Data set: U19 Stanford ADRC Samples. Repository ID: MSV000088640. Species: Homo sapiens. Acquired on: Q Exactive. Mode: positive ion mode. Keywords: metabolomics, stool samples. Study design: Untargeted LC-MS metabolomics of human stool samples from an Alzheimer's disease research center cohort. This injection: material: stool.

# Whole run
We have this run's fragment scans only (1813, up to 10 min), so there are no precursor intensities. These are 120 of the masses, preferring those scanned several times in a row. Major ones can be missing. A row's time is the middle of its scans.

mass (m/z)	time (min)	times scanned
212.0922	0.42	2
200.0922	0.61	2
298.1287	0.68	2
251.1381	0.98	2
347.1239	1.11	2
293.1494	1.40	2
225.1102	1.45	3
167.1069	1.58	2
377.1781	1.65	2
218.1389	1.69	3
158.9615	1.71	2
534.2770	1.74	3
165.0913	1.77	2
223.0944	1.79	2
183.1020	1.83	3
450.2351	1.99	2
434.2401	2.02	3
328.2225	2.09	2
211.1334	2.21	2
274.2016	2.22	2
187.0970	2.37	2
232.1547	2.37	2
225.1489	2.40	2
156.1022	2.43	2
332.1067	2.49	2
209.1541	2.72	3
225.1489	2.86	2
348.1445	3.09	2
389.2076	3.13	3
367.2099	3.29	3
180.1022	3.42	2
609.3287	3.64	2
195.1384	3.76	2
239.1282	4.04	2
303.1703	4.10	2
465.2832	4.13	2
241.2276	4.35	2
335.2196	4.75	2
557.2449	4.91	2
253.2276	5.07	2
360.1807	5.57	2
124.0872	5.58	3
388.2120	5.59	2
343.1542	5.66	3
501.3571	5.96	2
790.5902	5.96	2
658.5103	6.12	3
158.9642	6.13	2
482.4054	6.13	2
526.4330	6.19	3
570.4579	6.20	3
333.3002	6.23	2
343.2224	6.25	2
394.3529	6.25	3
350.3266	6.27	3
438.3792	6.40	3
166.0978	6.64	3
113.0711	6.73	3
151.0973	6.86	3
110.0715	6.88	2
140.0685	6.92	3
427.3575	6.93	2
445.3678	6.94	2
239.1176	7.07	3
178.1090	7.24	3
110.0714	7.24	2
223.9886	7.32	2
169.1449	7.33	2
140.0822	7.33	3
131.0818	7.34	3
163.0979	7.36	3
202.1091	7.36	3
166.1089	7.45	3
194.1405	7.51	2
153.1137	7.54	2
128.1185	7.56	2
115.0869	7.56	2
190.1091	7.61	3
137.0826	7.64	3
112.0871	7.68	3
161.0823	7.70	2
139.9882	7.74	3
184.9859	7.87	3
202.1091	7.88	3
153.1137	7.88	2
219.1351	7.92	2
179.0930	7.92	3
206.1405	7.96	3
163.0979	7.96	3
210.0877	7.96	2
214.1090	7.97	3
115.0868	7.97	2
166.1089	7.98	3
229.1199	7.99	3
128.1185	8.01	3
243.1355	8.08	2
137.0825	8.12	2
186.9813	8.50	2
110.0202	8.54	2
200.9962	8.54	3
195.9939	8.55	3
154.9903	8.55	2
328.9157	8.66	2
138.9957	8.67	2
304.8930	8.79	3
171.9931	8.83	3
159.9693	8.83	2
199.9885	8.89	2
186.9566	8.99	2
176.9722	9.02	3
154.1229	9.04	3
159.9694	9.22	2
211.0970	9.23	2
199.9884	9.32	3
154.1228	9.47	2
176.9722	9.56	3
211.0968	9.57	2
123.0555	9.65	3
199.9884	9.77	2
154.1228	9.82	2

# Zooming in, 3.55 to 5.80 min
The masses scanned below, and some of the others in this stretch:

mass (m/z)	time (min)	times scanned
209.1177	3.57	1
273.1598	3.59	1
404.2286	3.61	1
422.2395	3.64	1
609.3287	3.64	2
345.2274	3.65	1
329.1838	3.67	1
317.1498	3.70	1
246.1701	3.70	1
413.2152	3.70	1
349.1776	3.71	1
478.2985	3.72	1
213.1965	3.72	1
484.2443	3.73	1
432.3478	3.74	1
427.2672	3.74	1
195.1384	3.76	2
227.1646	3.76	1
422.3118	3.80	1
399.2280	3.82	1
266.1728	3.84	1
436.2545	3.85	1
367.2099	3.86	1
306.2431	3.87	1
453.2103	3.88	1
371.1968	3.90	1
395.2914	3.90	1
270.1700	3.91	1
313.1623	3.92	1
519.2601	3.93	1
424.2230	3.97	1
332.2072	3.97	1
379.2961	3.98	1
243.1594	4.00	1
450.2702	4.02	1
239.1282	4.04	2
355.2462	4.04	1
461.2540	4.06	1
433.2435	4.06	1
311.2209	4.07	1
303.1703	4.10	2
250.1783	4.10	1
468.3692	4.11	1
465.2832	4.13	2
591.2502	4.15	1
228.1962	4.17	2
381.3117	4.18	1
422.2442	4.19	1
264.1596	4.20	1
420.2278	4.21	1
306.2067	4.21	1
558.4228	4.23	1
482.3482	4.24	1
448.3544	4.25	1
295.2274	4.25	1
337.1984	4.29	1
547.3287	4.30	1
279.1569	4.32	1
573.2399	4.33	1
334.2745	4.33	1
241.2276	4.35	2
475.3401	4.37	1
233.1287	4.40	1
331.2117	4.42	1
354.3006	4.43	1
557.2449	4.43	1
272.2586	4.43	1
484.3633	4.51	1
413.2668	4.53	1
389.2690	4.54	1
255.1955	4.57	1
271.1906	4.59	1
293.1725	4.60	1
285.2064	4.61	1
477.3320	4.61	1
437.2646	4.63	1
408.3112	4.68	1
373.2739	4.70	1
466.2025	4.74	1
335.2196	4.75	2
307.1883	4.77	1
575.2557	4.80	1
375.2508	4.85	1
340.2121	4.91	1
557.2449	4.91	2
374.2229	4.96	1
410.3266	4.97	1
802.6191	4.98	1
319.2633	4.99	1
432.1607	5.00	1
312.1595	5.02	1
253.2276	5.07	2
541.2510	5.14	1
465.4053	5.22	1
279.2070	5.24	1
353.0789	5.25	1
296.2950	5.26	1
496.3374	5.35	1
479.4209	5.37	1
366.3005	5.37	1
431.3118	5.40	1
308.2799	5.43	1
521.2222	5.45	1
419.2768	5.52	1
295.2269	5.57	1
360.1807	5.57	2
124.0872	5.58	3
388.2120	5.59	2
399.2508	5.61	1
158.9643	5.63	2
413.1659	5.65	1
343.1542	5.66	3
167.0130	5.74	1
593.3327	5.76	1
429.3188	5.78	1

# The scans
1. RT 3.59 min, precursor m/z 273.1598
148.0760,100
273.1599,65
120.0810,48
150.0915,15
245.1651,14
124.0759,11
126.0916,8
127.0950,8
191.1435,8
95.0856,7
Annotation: Neutral losses: CO to 245.1651. Small ions: 150.0915 C9H12NO+, 126.0916 C7H12NO+, 124.0759 C7H10NO+, 120.0810 C8H10N+, 95.0856 C7H11+. Possible markers: 120.0810 (phenylalanine immonium). Ranked ion formulas (unconfirmed): C16H21N2O2+ 0.35.

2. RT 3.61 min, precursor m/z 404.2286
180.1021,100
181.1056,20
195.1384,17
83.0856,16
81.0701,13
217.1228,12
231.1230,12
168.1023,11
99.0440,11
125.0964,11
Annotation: Composition C19H34NO8+; not identified further. A better scan would help confirm this. Estimated probability 0.96.
Fragment ions: 231.1230 = C11H19O5+; 217.1228 = C14H17O2+; 195.1384 = C12H19O2+; 180.1021 = C10H14NO2+; 168.1023 = C9H14NO2+; 125.0964 = C8H13O+; 99.0440 = C5H7O2+; 83.0856 = C6H11+; 81.0701 = C6H9+

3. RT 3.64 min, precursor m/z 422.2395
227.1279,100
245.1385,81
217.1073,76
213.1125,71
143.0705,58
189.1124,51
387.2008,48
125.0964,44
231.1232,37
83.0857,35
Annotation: Composition C19H36NO9+; not identified further. Estimated probability 1.00. Likely class: Glycerolipids.
Fragment ions: 387.2008 = C19H31O8+; 245.1385 = C12H21O5+; 231.1232 = C11H19O5+; 227.1279 = C12H19O4+; 217.1073 = C10H17O5+; 213.1125 = C11H17O4+; 189.1124 = C9H17O4+; 143.0705 = C7H11O3+; 125.0964 = C8H13O+; 83.0857 = C6H11+

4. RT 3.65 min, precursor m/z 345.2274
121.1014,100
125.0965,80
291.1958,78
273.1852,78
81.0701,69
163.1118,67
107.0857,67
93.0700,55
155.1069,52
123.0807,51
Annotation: Composition C18H33O6+; not identified further. Estimated probability 0.99.
Fragment ions: 291.1958 = C18H27O3+; 273.1852 = C18H25O2+; 163.1118 = C11H15O+; 155.1069 = C9H15O2+; 125.0965 = C8H13O+; 123.0807 = C8H11O+; 121.1014 = C9H13+; 107.0857 = C8H11+; 93.0700 = C7H9+; 81.0701 = C6H9+

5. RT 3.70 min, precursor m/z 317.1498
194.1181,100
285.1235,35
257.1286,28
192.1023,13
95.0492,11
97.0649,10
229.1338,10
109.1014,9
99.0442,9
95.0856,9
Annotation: Composition C17H21N2O4+; not identified further. Estimated probability 0.99.
Fragment ions: 285.1235 = C16H17N2O3+; 257.1286 = C15H17N2O2+; 229.1338 = C14H17N2O+; 194.1181 = C11H16NO2+; 192.1023 = C11H14NO2+; 109.1014 = C8H13+; 99.0442 = C5H7O2+; 97.0649 = C6H9O+; 95.0856 = C7H11+; 95.0492 = C6H7O+

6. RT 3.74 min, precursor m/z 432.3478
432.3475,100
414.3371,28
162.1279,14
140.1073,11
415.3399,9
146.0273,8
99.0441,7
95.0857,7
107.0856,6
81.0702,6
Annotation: Likely formula C27H45NO3 ([M+H]+, ion C27H46NO3+). Estimated probability 0.93.
Fragment ions: 432.3475 = C27H46NO3+ precursor; 414.3371 = C27H44NO2+; 162.1279 = C11H16N+; 140.1073 = C8H14NO+; 107.0856 = C8H11+; 99.0441 = C5H7O2+; 95.0857 = C7H11+; 81.0702 = C6H9+

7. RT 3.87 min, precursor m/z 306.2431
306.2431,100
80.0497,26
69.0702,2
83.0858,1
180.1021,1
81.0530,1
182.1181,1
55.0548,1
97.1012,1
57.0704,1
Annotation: Composition C19H32NO2+; not identified further. Estimated probability 1.00.
Fragment ions: 306.2431 = C19H32NO2+ precursor; 182.1181 = C10H16NO2+; 180.1021 = C10H14NO2+; 83.0858 = C6H11+; 80.0497 = C5H6N+; 69.0702 = C5H9+

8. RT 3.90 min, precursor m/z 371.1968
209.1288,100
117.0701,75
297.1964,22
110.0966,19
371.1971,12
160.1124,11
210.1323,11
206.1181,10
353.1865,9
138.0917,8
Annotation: Composition C21H27N2O4+; not identified further. Estimated probability 1.00.
Fragment ions: 371.1971 = C21H27N2O4+ precursor; 353.1865 = C21H25N2O3+; 297.1964 = C19H25N2O+; 209.1288 = C11H17N2O2+; 206.1181 = C12H16NO2+; 160.1124 = C11H14N+; 138.0917 = C8H12NO+; 117.0701 = C9H9+; 110.0966 = C7H12N+

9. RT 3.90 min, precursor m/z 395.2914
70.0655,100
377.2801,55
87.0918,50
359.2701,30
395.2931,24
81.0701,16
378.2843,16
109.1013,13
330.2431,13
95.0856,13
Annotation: Likely formula C22H38N2O4 ([M+H]+, ion C22H39N2O4+). Estimated probability 0.80.
Fragment ions: 395.2931 = C22H39N2O4+ precursor; 377.2801 = C22H37N2O3+; 359.2701 = C22H35N2O2+; 330.2431 = C21H32NO2+; 109.1013 = C8H13+; 95.0856 = C7H11+; 87.0918 = C4H11N2+; 81.0701 = C6H9+; 70.0655 = C4H8N+

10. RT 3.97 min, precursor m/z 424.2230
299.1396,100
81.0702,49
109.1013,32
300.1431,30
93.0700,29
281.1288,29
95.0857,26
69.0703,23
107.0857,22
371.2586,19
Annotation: Ranked ion formulas (unconfirmed): C24H30N3O4+ 0.57. The first would be C24H29N3O4 as [M+H]+. Under C24H30N3O4+: assigned ions: 299.1396 C17H19N2O3+, 281.1288 C17H17N2O2+, 109.1013 C8H13+, 107.0857 C8H11+, 95.0857 C7H11+, 93.0700 C7H9+, 81.0702 C6H9+, 69.0703 C5H9+.

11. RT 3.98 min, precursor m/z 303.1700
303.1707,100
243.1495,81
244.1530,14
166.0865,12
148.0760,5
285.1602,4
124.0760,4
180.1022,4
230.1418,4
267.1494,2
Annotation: Composition C17H23N2O3+; not identified further. Estimated probability 1.00.
Fragment ions: 303.1707 = C17H23N2O3+ precursor; 285.1602 = C17H21N2O2+; 243.1495 = C15H19N2O+; 180.1022 = C10H14NO2+; 166.0865 = C9H12NO2+; 148.0760 = C9H10NO+; 124.0760 = C7H10NO+

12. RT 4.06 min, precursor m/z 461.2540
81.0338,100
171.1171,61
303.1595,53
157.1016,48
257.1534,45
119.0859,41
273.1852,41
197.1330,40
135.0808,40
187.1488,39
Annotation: Likely formula C26H36O7 ([M+H]+, ion C26H37O7+). Estimated probability 0.92.
Fragment ions: 303.1595 = C18H23O4+; 273.1852 = C18H25O2+; 257.1534 = C17H21O2+; 197.1330 = C15H17+; 187.1488 = C14H19+; 171.1171 = C13H15+; 157.1016 = C12H13+; 135.0808 = C9H11O+; 119.0859 = C9H11+; 81.0338 = C5H5O+

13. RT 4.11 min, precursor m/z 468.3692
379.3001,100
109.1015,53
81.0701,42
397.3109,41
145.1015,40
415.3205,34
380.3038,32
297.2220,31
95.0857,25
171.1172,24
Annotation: Likely formula C27H46O5 ([M+NH4]+, ion C27H50NO5+). Estimated probability 0.94. Likely class: Steroids and steroid derivatives.
Fragment ions: 415.3205 = C27H43O3+; 397.3109 = C27H41O2+; 379.3001 = C27H39O+; 171.1172 = C13H15+; 145.1015 = C11H13+; 109.1015 = C8H13+; 95.0857 = C7H11+; 81.0701 = C6H9+

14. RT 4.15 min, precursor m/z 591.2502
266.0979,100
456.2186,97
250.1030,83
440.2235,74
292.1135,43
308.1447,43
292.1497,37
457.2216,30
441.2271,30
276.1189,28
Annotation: Likely formula C33H35FN2O7 ([M+H]+, ion C33H36FN2O7+). Estimated probability 0.99.
Fragment ions: 292.1497 = C20H19FN+; 276.1189 = C19H15FN+; 250.1030 = C17H13FN+

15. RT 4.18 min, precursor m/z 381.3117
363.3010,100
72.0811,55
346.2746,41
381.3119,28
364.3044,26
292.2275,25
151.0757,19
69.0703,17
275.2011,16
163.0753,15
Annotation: Likely formula C22H40N2O3 ([M+H]+, ion C22H41N2O3+). Estimated probability 0.94.
Fragment ions: 381.3119 = C22H41N2O3+ precursor; 363.3010 = C22H39N2O2+; 346.2746 = C22H36NO2+; 292.2275 = C18H30NO2+; 163.0753 = C10H11O2+; 151.0757 = C9H11O2+; 72.0811 = C4H10N+; 69.0703 = C5H9+

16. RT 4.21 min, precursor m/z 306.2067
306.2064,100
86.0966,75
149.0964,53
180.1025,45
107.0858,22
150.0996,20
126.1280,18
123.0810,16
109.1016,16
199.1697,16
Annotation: Composition C18H28NO3+; not identified further. Estimated probability 0.98.
Fragment ions: 306.2064 = C18H28NO3+ precursor; 199.1697 = C12H23O2+; 180.1025 = C10H14NO2+; 149.0964 = C10H13O+; 126.1280 = C8H16N+; 123.0810 = C8H11O+; 109.1016 = C8H13+; 107.0858 = C8H11+; 86.0966 = C5H12N+

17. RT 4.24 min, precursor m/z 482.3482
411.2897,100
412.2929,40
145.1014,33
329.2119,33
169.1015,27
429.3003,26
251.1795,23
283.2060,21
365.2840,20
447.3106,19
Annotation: Likely formula C27H44O6 ([M+NH4]+, ion C27H48NO6+). Estimated probability 0.94.
Structure candidates for C27H44O6 [M+NH4]+, most likely first: 0.15 Ecdysone, CC(C(O)CCC(C)(C)O)C1CCC2(O)C3=CC(=O)C4CC(O)C(O)CC4(C)C3CCC12C; 0.08 Ponasterone A, CC(C)CCC(O)C(C)(O)C1CCC2(O)C3=CC(=O)C4CC(O)C(O)CC4(C)C3CCC12C; 0.03 CC(=CCCC(C)C1CCC2C3C(O)CC4CC(O)CC(O)C4(C)C3CC(O)C12C)C(=O)O; 0.74 something else
Fragment ions: 447.3106 = C27H43O5+; 429.3003 = C27H41O4+; 411.2897 = C27H39O3+; 365.2840 = C26H37O+; 251.1795 = C19H23+; 169.1015 = C13H13+; 145.1014 = C11H13+

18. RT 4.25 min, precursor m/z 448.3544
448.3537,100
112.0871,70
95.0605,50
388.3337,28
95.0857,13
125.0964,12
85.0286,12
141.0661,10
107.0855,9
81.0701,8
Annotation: Composition C26H46N3O3+; not identified further. Estimated probability 0.91.
Fragment ions: 448.3537 = C26H46N3O3+ precursor; 388.3337 = C24H42N3O+; 141.0661 = C6H9N2O2+; 125.0964 = C8H13O+; 112.0871 = C5H10N3+; 107.0855 = C8H11+; 95.0857 = C7H11+; 95.0605 = C5H7N2+; 85.0286 = C4H5O2+; 81.0701 = C6H9+

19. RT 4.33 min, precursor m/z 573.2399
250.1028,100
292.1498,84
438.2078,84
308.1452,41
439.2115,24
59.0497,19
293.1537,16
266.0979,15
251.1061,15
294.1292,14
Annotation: Likely formula C33H33FN2O6 ([M+H]+, ion C33H34FN2O6+). Estimated probability 0.84. Likely class: Pyrroles.
Fragment ions: 292.1498 = C20H19FN+; 250.1028 = C17H13FN+; 59.0497 = C3H7O+

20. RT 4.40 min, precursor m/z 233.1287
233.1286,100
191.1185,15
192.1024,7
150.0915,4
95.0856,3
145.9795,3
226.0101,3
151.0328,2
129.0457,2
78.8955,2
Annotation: Composition C13H17N2O2+; not identified further. Estimated probability 0.90.
Fragment ions: 233.1286 = C13H17N2O2+ precursor; 192.1024 = C11H14NO2+; 191.1185 = C11H15N2O+; 150.0915 = C9H12NO+; 129.0457 = C8H5N2+; 95.0856 = C7H11+

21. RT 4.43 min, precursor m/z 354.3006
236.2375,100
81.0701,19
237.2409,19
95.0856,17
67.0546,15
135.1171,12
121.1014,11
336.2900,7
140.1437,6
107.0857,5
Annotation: Likely formula C21H39NO3 ([M+H]+, ion C21H40NO3+). Estimated probability 0.90.
Fragment ions: 336.2900 = C21H38NO2+; 236.2375 = C16H30N+; 140.1437 = C9H18N+; 135.1171 = C10H15+; 121.1014 = C9H13+; 107.0857 = C8H11+; 95.0856 = C7H11+; 81.0701 = C6H9+; 67.0546 = C5H7+

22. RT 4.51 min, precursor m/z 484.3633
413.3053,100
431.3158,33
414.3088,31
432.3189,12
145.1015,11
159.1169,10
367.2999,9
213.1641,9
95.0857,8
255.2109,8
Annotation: Likely formula C27H46O6 ([M+NH4]+, ion C27H50NO6+). Estimated probability 0.98.
Structure candidates for C27H46O6 [M+NH4]+, most likely first: 0.13 CC(CCC(O)C(C)C(=O)O)C1CCC2C3C(O)CC4CC(O)CCC4(C)C3CC(O)C12C; 0.11 CC(CCCC(C)(O)C(=O)O)C1CCC2C3C(O)CC4CC(O)CCC4(C)C3CC(O)C12C; 0.03 CC(CCC(O)C(C)C(=O)O)C1C(O)CC2C3C(O)CC4CC(O)CCC4(C)C3CCC21C; 0.73 something else
Fragment ions: 431.3158 = C27H43O4+; 413.3053 = C27H41O3+; 367.2999 = C26H39O+; 255.2109 = C19H27+; 213.1641 = C16H21+; 159.1169 = C12H15+; 145.1015 = C11H13+; 95.0857 = C7H11+

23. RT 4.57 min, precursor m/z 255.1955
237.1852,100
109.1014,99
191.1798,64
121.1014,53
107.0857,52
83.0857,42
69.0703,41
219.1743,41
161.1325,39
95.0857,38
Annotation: Composition C15H27O3+; not identified further. Estimated probability 1.00.
Fragment ions: 237.1852 = C15H25O2+; 219.1743 = C15H23O+; 191.1798 = C14H23+; 161.1325 = C12H17+; 121.1014 = C9H13+; 109.1014 = C8H13+; 107.0857 = C8H11+; 95.0857 = C7H11+; 83.0857 = C6H11+; 69.0703 = C5H9+

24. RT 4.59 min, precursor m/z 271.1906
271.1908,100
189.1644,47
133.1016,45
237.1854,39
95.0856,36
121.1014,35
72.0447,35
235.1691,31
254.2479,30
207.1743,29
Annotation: Composition C15H27O4+; not identified further. Estimated probability 0.99.
Fragment ions: 271.1908 = C15H27O4+ precursor; 235.1691 = C15H23O2+; 207.1743 = C14H23O+; 189.1644 = C14H21+; 133.1016 = C10H13+; 121.1014 = C9H13+; 95.0856 = C7H11+

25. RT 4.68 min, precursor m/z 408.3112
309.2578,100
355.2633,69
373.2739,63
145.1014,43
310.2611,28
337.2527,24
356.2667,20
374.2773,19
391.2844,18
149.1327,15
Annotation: Level 3: C24H38O4 | [M+NH4]+ | 12-Ketolithocholic acid or isomer | CC(CCC(=O)O)C1CCC2C3CCC4CC(O)CCC4(C)C3CC(=O)C12C.
Fragment ions: 391.2844 = C24H39O4+; 373.2739 = C24H37O3+; 355.2633 = C24H35O2+; 337.2527 = C24H33O+; 309.2578 = C23H33+; 149.1327 = C11H17+; 145.1014 = C11H13+

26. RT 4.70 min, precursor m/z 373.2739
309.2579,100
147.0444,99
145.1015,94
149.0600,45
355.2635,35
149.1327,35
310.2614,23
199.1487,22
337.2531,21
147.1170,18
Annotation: Comes out with scan 25, and the two masses fit one molecule, C24H38O4, as [M+NH4]+ there and [M+H-H2O]+ here. That would make the ion C24H37O3+.
Fragment ions: 355.2635 = C24H35O2+; 337.2531 = C24H33O+; 309.2579 = C23H33+; 199.1487 = C15H19+; 149.1327 = C11H17+; 149.0600 = C9H9O2+; 147.1170 = C11H15+; 147.0444 = C9H7O2+; 145.1015 = C11H13+

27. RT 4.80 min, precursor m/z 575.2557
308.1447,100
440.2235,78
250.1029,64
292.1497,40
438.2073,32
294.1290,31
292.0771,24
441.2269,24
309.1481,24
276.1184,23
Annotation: Likely formula C33H35FN2O6 ([M+H]+, ion C33H36FN2O6+). Estimated probability 0.99. Likely class: Pyrroles.
Structure candidates for C33H35FN2O6 [M+H]+, most likely first: 0.27 ortho-Hydroxyatorvastatin, CC(C)c1c(C(=O)Nc2ccccc2O)c(-c2ccccc2)c(-c2ccc(F)cc2)n1CCC(O)CC(O)CC(=O)O; 0.17 para-Hydroxyatorvastatin, CC(C)c1c(C(=O)Nc2ccc(O)cc2)c(-c2ccccc2)c(-c2ccc(F)cc2)n1CCC(O)CC(O)CC(=O)O; 0.56 something else
Fragment ions: 292.1497 = C20H19FN+; 276.1184 = C19H15FN+; 250.1029 = C17H13FN+

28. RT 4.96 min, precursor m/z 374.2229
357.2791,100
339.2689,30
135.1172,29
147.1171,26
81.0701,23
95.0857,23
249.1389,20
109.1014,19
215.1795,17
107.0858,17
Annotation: Likely formula C24H27N3O ([M+H]+, ion C24H28N3O+). A better scan would help confirm this. Estimated probability 0.72.
Fragment ions: 249.1389 = C17H17N2+; 215.1795 = C16H23+; 147.1171 = C11H15+; 135.1172 = C10H15+; 109.1014 = C8H13+; 107.0858 = C8H11+; 95.0857 = C7H11+; 81.0701 = C6H9+

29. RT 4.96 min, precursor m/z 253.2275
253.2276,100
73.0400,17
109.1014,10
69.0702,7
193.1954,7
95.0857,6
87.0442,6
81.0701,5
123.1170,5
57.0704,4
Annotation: Composition C15H29N2O+; not identified further. Estimated probability 0.97.
Fragment ions: 253.2276 = C15H29N2O+ precursor; 193.1954 = C14H25+; 123.1170 = C9H15+; 109.1014 = C8H13+; 95.0857 = C7H11+; 81.0701 = C6H9+; 73.0400 = C2H5N2O+; 69.0702 = C5H9+; 57.0704 = C4H9+

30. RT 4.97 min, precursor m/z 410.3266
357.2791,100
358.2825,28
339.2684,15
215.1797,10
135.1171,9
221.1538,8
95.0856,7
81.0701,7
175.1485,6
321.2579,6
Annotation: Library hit: Deoxycholic acid; C24H40O4; [M+NH4]+; CC(CCC(=O)O)C1CCC2C3CCC4CC(O)CCC4(C)C3CC(O)C12C. Ambiguous: ChenoDeoxyCholic acid (CC(CCC(=O)O)C1CCC2C3C(O)CC4CC(O)CCC4(C)C3CCC12C) fits too.
Fragment ions: 357.2791 = C24H37O2+; 339.2684 = C24H35O+; 321.2579 = C24H33+; 221.1538 = C14H21O2+; 215.1797 = C16H23+; 175.1485 = C13H19+; 135.1171 = C10H15+; 95.0856 = C7H11+; 81.0701 = C6H9+

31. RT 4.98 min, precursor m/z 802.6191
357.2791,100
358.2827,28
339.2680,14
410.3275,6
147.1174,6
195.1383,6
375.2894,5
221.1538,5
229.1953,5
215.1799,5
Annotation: Elutes with scan 30, and together they fit one molecule, C24H40O4, as [M+NH4]+ there and [2M+NH4]+ here. That would make the ion C48H84NO8+.
Fragment ions: 410.3275 = C24H44NO4+; 375.2894 = C24H39O3+; 357.2791 = C24H37O2+; 339.2680 = C24H35O+; 229.1953 = C17H25+; 221.1538 = C14H21O2+; 215.1799 = C16H23+; 195.1383 = C12H19O2+; 147.1174 = C11H15+

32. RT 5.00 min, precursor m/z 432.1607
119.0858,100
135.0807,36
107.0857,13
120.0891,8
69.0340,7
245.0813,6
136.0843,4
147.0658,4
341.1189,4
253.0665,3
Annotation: Small ions: 135.0807 C9H11O+, 119.0858 C9H11+, 107.0857 C8H11+, 69.0340 C4H5O+. Ranked ion formulas (unconfirmed): C17H26N3O10+ 0.11.

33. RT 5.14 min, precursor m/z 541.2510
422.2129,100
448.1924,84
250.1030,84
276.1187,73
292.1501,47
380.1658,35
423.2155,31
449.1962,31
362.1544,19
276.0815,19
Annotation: Composition C33H34FN2O4+; not identified further. Estimated probability 1.00.
Fragment ions: 292.1501 = C20H19FN+; 276.1187 = C19H15FN+; 250.1030 = C17H13FN+

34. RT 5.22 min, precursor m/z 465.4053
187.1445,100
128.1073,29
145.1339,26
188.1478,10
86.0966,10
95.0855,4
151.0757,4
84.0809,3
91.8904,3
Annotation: Ranked ion formulas (unconfirmed): C28H53N2O3+ 0.57. The first would be C28H52N2O3 as [M+H]+. Under C28H53N2O3+: peaks explained: 187.1445 C9H19N2O2+, 151.0757 C9H11O2+, 145.1339 C7H17N2O+, 128.1073 C7H14NO+, 95.0855 C7H11+, 86.0966 C5H12N+.

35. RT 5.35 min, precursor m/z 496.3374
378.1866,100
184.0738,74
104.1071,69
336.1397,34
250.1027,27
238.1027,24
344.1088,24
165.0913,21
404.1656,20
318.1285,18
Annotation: Small ions: 104.1071 C5H14NO+. Possible markers: 104.1071 (choline).

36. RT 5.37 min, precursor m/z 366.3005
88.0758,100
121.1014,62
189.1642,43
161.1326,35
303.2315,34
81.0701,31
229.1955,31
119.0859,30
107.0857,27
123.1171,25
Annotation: Composition C22H40NO3+; not identified further. Estimated probability 0.99.
Fragment ions: 303.2315 = C20H31O2+; 189.1642 = C14H21+; 161.1326 = C12H17+; 123.1171 = C9H15+; 121.1014 = C9H13+; 119.0859 = C9H11+; 107.0857 = C8H11+; 81.0701 = C6H9+

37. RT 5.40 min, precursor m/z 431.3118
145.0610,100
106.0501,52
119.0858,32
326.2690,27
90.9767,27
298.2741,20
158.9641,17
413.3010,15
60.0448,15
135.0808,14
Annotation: Likely formula C22H42N2O6 ([M+H]+, ion C22H43N2O6+). Estimated probability 0.97. Likely class: Carboxylic acids and derivatives.
Fragment ions: 413.3010 = C22H41N2O5+; 326.2690 = C19H36NO3+; 298.2741 = C18H36NO2+; 145.0610 = C5H9N2O3+; 135.0808 = C9H11O+; 119.0858 = C9H11+; 106.0501 = C3H8NO3+; 60.0448 = C2H6NO+

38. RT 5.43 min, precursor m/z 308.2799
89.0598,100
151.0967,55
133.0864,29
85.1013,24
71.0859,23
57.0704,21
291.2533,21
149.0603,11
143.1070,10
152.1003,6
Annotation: Likely formula C16H34O4 ([M+NH4]+, ion C16H38NO4+). Estimated probability 0.96. Likely class: Organooxygen compounds.
Structure candidates for C16H34O4 [M+NH4]+, most likely first: 0.49 2-[2-(2-decoxyethoxy)ethoxy]ethanol, CCCCCCCCCCOCCOCCOCCO; 0.14 2-[2-[2-(8-methylnonoxy)ethoxy]ethoxy]ethanol, CC(C)CCCCCCCOCCOCCOCCO; 0.06 2-[2-[2-(3-methylnonoxy)ethoxy]ethoxy]ethanol, CCCCCCC(C)CCOCCOCCOCCO; 0.04 2-[2-[2-(7-methylnonoxy)ethoxy]ethoxy]ethanol, CCC(C)CCCCCCOCCOCCOCCO; 0.27 something else
Fragment ions: 291.2533 = C16H35O4+; 151.0967 = C6H15O4+; 143.1070 = C8H15O2+; 85.1013 = C6H13+; 71.0859 = C5H11+; 57.0704 = C4H9+

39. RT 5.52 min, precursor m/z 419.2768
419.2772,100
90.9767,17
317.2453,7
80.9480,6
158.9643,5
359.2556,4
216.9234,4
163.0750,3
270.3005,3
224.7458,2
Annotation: Composition C23H40NaO5+; not identified further. A better scan would help confirm this.

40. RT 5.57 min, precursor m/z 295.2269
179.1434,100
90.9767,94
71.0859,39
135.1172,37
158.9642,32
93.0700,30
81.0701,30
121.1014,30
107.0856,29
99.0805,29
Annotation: Likely formula C18H30O3 ([M+H]+, ion C18H31O3+). Estimated probability 0.81.
Fragment ions: 179.1434 = C12H19O+; 135.1172 = C10H15+; 121.1014 = C9H13+; 107.0856 = C8H11+; 99.0805 = C6H11O+; 93.0700 = C7H9+; 81.0701 = C6H9+; 71.0859 = C5H11+

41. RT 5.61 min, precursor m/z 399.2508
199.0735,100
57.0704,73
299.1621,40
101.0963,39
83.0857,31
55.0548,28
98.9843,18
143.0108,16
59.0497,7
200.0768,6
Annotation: C18H39O7P, seen as [M+H]+; assigned to Tri(butoxyethyl)phosphate, CCCCOCCOP(=O)(OCCOCCCC)OCCOCCCC. Estimated probability 0.96.
Structure candidates for C18H39O7P [M+H]+, most likely first: 0.96 Tri(butoxyethyl)phosphate, CCCCOCCOP(=O)(OCCOCCCC)OCCOCCCC; 0.04 something else
Fragment ions: 299.1621 = C12H28O6P+; 199.0735 = C6H16O5P+; 143.0108 = C2H8O5P+; 101.0963 = C6H13O+; 98.9843 = H4O4P+; 83.0857 = C6H11+; 59.0497 = C3H7O+; 57.0704 = C4H9+; 55.0548 = C4H7+

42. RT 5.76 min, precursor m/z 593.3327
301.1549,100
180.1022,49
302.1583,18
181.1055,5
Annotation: Composition C33H45N4O6+; not identified further. Estimated probability 1.00. Likely class: Tetrapyrroles and derivatives.
Fragment ions: 301.1549 = C17H21N2O3+; 180.1022 = C10H14NO2+

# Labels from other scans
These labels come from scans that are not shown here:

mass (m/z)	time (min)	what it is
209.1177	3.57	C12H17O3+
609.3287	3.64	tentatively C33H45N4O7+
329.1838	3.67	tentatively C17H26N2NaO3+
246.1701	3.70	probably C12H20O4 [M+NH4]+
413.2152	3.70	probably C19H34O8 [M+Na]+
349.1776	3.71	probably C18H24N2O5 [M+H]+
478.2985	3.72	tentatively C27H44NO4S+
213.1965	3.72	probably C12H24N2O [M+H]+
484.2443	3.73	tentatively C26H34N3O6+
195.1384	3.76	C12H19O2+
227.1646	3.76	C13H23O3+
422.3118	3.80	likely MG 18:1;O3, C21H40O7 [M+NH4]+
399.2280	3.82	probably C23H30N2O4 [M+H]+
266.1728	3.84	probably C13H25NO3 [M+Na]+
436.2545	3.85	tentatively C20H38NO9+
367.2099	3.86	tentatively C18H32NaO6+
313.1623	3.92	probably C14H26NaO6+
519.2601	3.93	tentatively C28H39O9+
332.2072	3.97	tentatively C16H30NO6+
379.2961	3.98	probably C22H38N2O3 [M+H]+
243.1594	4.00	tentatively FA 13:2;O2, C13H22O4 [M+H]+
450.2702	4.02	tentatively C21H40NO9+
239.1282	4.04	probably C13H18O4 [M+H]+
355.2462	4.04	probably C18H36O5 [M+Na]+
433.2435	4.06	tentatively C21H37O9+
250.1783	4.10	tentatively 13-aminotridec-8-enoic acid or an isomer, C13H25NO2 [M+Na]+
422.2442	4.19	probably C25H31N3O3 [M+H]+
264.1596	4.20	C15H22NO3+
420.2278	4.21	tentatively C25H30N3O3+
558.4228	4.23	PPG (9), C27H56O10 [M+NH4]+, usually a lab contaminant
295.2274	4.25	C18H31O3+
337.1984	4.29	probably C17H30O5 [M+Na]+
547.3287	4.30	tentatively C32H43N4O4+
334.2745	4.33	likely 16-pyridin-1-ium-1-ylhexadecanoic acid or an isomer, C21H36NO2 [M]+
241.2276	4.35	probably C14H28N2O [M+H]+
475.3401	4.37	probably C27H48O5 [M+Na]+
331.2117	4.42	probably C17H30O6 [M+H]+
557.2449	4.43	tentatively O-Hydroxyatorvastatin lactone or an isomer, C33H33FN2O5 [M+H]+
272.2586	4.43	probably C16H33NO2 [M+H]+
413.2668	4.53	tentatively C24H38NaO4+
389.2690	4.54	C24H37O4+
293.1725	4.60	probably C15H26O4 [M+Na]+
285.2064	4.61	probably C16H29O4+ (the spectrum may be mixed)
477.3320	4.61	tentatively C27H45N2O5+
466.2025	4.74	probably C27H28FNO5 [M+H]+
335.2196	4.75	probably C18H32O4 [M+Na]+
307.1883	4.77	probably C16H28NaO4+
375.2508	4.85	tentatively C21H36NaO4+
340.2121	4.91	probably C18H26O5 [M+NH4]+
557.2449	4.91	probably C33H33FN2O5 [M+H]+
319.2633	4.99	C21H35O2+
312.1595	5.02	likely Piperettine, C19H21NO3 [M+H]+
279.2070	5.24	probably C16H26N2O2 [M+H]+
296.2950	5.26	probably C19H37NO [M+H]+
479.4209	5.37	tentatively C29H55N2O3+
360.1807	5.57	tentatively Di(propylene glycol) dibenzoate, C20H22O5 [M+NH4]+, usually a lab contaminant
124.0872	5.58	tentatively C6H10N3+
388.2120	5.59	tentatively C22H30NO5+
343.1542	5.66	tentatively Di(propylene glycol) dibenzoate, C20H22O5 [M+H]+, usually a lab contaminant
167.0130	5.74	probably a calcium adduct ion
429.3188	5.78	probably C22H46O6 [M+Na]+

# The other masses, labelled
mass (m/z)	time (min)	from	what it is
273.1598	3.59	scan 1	not assigned
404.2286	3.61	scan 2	probably C19H34NO8+
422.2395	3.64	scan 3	C19H36NO9+
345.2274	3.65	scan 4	C18H33O6+
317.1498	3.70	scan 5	C17H21N2O4+
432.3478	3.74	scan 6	probably C27H45NO3 [M+H]+
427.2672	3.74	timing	probably [M+Na]+ of the molecule that gives 422.3118 (likely MG 18:1;O3)
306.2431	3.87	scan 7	C19H32NO2+
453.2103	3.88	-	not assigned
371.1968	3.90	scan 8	C21H27N2O4+
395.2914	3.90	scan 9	probably C22H38N2O4 [M+H]+
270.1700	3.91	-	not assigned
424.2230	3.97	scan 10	not assigned
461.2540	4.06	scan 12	probably C26H36O7 [M+H]+
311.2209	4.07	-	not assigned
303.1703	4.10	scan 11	C17H23N2O3+
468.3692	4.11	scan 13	probably C27H46O5 [M+NH4]+
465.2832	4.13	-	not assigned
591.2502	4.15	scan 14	probably C33H35FN2O7 [M+H]+
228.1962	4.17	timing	probably [M+H]+ of the molecule that gives 250.1783 (tentatively 13-aminotridec-8-enoic acid or an isomer)
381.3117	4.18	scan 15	probably C22H40N2O3 [M+H]+
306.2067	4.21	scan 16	C18H28NO3+
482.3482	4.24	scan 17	probably C27H44O6 [M+NH4]+
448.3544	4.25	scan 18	C26H46N3O3+
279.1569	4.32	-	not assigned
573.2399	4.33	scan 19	probably C33H33FN2O6 [M+H]+
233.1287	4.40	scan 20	C13H17N2O2+
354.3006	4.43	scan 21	probably C21H39NO3 [M+H]+
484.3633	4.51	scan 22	probably C27H46O6 [M+NH4]+
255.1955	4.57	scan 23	C15H27O3+
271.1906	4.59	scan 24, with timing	probably [M+H]+ of the molecule that gives 293.1725 (C15H26O4)
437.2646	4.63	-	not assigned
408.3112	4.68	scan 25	tentatively 12-Ketolithocholic acid or an isomer, C24H38O4 [M+NH4]+
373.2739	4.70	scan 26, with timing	probably [M+H-H2O]+ of the molecule that gives 408.3112 (tentatively 12-Ketolithocholic acid or an isomer)
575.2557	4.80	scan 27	probably C33H35FN2O6 [M+H]+
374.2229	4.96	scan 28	probably C24H27N3O [M+H]+
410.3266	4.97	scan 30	putatively Deoxycholic acid or an isomer, C24H40O4 [M+NH4]+
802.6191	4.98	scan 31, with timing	probably [2M+NH4]+ of the molecule that gives 410.3266 (putatively Deoxycholic acid or an isomer)
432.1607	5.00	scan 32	not assigned
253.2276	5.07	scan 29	C15H29N2O+
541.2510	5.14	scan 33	C33H34FN2O4+
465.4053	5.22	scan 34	not assigned
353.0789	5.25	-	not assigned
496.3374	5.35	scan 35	not assigned
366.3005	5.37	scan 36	C22H40NO3+
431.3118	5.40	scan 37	probably C22H42N2O6 [M+H]+
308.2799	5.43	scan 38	probably C16H34O4 [M+NH4]+
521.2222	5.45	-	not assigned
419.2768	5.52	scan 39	probably C23H40NaO5+
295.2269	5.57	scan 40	probably C18H30O3 [M+H]+
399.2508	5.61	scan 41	Tri(butoxyethyl)phosphate, C18H39O7P [M+H]+, usually a lab contaminant
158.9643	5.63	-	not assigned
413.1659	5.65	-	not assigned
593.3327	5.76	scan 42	C33H45N4O6+

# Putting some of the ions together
- At 3.80 min, 2 masses probably come from one molecule, likely MG 18:1;O3 (C21H40O7): 422.3118 [M+NH4]+ and 427.2672 [M+Na]+.
- At 4.10 min, 2 masses probably come from one molecule, tentatively 13-aminotridec-8-enoic acid or an isomer (C13H25NO2): 250.1783 [M+Na]+ and 228.1962 [M+H]+.
- At 4.60 min, 2 masses probably come from one molecule, C15H26O4: 293.1725 [M+Na]+ and 271.1906 [M+H]+.
- At 4.68 min, 2 masses probably come from one molecule, tentatively 12-Ketolithocholic acid or an isomer (C24H38O4): 408.3112 [M+NH4]+ and 373.2739 [M+H-H2O]+.
- At 4.97 min, 2 masses probably come from one molecule, putatively Deoxycholic acid or an isomer (C24H40O4): 410.3266 [M+NH4]+ and 802.6191 [2M+NH4]+.